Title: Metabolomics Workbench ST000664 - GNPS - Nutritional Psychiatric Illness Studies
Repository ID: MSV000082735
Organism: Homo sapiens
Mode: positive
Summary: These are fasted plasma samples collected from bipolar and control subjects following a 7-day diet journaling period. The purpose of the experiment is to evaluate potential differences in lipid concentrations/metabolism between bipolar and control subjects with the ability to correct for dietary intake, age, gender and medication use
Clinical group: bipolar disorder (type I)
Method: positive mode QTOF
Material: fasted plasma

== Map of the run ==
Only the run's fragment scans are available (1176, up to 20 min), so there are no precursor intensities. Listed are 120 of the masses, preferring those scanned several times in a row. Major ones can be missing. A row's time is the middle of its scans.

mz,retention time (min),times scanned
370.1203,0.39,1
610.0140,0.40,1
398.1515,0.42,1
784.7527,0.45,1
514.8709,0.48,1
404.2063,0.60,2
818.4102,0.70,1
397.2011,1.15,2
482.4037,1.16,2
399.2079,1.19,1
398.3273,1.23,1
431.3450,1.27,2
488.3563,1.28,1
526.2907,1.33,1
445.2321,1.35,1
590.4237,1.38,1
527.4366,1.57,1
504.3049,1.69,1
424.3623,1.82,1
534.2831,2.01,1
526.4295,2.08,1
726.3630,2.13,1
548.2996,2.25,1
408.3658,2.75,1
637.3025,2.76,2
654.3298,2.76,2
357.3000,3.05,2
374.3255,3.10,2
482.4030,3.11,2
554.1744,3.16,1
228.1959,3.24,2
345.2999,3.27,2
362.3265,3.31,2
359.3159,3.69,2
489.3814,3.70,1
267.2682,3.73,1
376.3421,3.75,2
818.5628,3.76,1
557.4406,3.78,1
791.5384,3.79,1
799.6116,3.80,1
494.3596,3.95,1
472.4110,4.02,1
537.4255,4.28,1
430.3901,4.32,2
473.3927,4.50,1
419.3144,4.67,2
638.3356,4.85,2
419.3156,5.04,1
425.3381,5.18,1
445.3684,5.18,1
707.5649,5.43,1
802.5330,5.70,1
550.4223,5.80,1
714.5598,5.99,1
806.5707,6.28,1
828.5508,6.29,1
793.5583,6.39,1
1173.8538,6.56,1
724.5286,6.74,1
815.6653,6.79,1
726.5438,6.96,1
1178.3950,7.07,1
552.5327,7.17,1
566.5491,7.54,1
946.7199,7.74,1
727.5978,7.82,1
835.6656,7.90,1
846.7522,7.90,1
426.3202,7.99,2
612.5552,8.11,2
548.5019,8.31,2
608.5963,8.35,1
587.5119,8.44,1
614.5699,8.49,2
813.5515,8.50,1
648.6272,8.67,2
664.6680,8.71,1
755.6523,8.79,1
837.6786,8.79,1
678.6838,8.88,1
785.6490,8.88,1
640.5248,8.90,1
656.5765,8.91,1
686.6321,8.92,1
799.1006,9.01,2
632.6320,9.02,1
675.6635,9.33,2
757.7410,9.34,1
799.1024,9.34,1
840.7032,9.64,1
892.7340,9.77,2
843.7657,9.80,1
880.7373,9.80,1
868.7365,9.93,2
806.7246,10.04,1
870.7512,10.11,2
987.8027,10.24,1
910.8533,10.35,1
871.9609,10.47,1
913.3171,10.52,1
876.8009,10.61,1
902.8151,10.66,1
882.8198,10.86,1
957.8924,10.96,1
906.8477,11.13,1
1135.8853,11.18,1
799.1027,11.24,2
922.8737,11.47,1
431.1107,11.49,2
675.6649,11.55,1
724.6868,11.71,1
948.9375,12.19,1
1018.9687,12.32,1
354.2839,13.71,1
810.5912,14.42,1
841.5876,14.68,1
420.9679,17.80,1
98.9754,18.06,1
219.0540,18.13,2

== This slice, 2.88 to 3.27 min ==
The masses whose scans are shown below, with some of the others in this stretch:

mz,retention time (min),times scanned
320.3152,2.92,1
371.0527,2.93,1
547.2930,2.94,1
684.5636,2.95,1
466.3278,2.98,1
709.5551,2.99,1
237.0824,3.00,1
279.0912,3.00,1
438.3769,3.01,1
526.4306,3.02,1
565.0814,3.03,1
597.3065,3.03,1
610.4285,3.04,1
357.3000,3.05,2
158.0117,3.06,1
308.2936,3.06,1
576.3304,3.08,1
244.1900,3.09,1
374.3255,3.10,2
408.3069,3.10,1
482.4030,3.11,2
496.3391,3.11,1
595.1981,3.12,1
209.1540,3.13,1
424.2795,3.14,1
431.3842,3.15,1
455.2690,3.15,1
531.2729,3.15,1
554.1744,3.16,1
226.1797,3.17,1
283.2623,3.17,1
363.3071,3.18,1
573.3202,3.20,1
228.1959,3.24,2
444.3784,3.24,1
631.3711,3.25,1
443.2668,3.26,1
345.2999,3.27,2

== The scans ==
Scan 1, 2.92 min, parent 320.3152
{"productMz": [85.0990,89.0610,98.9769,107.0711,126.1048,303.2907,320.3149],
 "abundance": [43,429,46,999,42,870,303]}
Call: Tentatively 2-(2-tetradecoxyethoxy)ethanol, CCCCCCCCCCCCCCOCCOCCO or a related isomer (C18H38O3, [M+NH4]+). Estimated probability 0.62.
Assigned peaks:
107.0711: C4H11O3+
303.2907: C18H39O3+ (NH3 lost)
320.3149: C18H42NO3+ (precursor)

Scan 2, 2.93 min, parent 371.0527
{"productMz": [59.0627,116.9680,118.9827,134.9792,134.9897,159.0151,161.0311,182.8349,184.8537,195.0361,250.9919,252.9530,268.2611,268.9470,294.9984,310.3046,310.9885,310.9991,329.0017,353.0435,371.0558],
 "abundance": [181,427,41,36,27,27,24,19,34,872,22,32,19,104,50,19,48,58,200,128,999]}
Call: Reads as metal adduct ion. Estimated probability 0.78.

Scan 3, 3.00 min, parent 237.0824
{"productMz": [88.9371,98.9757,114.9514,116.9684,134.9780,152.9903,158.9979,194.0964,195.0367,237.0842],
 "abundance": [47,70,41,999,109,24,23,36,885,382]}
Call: Reads as inorganic or metal-containing ion. Estimated probability 0.93.

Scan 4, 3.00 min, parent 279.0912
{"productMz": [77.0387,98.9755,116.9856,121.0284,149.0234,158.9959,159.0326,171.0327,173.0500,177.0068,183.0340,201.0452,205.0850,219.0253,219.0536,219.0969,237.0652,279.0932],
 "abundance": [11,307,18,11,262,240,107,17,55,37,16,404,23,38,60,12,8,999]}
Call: Triphenylphosphine oxide, O=P(c1ccccc1)(c1ccccc1)c1ccccc1 or a close isomer (C18H15OP, [M+H]+).

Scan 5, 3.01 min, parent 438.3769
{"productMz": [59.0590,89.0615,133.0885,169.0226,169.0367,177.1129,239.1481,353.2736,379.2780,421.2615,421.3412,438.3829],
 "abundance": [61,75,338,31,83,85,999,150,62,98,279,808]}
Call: The ion is C23H52NO6+. A better scan would help confirm this. Estimated probability 0.96.
Assigned peaks:
239.1481: C10H23O6+ (C13H29N lost)
438.3829: C23H52NO6+ (precursor)

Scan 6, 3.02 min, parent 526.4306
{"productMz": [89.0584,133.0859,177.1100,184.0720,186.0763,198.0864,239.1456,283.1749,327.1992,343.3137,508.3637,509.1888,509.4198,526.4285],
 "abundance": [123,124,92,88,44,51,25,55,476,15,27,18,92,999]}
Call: Ion C27H60NO8+, likely [M+NH4]+ of C27H56O8; structure open. A better scan would help confirm this. Estimated probability 0.88.
Structure candidates for C27H56O8 [M+NH4]+, most likely first:
0.07 CCCCCCCCCCCCCOCCOCCOCCOCCOCCOCCOCCO
0.05 CCCCCCCCCCCC(C)OCCOCCOCCOCCOCCOCCOCCO (in silico)
0.88 other
Assigned peaks:
186.0763: C8H12NO4+
283.1749: C12H27O7+
327.1992: C14H31O8+ (C13H29N lost)
526.4285: C27H60NO8+ (precursor)

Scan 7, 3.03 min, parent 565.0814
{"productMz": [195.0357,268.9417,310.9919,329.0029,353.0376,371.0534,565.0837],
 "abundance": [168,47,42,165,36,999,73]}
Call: Tentative formulas, best first: C16H27N2O16P2+ 0.35.

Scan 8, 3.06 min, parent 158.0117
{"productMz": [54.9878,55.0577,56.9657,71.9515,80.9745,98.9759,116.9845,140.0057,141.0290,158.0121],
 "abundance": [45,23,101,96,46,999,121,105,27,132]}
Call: Reads as inorganic or metal-containing ion. Estimated probability 0.80.

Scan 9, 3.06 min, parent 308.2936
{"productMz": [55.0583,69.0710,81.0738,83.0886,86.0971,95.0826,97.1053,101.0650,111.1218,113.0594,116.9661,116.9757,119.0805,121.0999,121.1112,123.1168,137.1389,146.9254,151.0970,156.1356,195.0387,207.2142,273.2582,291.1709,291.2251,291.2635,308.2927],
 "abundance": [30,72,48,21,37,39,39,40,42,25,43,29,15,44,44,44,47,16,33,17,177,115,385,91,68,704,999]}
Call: Ion formula probably C20H38NO+. A better scan would help confirm this.

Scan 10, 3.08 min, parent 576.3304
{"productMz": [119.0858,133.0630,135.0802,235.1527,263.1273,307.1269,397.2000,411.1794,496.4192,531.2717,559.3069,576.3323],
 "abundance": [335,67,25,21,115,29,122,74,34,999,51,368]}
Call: Mass differences fit C2H7N to 531.2717. By mass alone: 119.0858 C9H11+. Tentative formulas, best first: C27H50N3O8S+ 0.12.

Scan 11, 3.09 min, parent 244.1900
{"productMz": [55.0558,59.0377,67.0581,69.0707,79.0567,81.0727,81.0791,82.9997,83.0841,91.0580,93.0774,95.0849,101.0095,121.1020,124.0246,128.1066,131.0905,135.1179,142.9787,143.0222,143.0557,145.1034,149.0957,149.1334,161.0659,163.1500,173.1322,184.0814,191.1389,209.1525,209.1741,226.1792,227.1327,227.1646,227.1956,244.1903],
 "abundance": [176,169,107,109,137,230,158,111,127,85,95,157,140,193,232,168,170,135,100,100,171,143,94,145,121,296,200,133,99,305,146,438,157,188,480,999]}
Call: The ion is C13H26NO3+.

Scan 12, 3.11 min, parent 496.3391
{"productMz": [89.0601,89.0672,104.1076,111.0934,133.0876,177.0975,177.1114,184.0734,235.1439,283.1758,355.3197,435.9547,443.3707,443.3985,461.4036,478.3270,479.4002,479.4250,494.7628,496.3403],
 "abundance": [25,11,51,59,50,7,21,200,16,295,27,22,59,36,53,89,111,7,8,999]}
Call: The ion is C24H51NO7P+. A better scan would help confirm this.

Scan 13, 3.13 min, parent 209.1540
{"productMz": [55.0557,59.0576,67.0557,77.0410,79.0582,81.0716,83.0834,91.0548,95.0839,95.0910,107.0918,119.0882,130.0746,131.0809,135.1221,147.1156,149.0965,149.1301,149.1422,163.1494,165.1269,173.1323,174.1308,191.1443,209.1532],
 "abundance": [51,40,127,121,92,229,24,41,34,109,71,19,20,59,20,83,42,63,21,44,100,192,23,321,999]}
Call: The ion is C13H21O2+. A better scan would help confirm this.

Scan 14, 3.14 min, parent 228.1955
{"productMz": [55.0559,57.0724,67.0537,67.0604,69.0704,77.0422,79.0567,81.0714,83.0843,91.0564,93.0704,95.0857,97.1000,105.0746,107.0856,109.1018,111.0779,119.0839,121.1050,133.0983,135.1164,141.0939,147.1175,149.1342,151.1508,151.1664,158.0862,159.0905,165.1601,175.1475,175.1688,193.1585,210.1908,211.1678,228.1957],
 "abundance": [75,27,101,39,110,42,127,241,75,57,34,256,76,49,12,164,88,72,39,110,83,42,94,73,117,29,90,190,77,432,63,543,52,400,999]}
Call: The ion is C13H26NO2+.

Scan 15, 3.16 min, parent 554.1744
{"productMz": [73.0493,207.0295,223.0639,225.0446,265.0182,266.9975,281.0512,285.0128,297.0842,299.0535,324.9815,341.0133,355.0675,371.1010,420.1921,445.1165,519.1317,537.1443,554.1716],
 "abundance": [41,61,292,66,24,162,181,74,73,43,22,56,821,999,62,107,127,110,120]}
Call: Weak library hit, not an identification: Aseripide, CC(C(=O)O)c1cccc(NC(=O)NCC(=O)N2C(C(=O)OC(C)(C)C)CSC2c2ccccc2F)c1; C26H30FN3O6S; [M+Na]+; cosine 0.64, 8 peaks.

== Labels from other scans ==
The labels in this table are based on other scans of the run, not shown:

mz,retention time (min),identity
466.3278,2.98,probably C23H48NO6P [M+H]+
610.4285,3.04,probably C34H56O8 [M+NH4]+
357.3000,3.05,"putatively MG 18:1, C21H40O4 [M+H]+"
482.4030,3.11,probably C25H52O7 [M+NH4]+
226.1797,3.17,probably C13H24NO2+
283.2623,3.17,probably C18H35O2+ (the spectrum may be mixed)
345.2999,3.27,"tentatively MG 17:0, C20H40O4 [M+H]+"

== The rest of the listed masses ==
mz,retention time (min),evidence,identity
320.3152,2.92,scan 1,"tentatively 2-(2-tetradecoxyethoxy)ethanol or an isomer, C18H38O3 [M+NH4]+, usually a lab contaminant"
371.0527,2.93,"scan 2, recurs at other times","probably a metal adduct ion (perhaps background, or a peak's tail)"
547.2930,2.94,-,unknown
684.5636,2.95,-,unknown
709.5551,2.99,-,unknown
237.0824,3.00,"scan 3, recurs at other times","probably an inorganic or metal-containing ion (perhaps background, or a peak's tail)"
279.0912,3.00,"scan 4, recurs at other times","likely Triphenylphosphine oxide or an isomer, C18H15OP [M+H]+, usually a lab contaminant (perhaps background, or a peak's tail)"
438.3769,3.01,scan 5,probably C23H52NO6+
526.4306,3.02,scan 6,probably C27H56O8 [M+NH4]+
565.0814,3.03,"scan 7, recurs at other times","unknown (perhaps background, or a peak's tail)"
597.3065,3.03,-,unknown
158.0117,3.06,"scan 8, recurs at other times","probably an inorganic or metal-containing ion (perhaps background, or a peak's tail)"
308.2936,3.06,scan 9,tentatively C20H38NO+
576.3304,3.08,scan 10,unknown
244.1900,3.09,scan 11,probably C13H26NO3+
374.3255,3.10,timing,probably [M+NH4]+ of the molecule that gives 357.3000 (putatively MG 18:1)
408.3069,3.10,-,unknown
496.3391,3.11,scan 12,probably C24H51NO7P+
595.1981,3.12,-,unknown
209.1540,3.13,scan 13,probably C13H21O2+
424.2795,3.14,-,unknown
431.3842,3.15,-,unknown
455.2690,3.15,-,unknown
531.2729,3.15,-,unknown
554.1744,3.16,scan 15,unknown
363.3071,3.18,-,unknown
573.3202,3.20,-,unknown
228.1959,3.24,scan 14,probably C13H26NO2+
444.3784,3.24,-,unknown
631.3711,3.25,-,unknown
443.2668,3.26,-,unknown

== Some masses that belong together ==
- At 3.05 min, 2 masses probably come from one molecule, putatively MG 18:1 (C21H40O4): 357.3000 [M+H]+ and 374.3255 [M+NH4]+.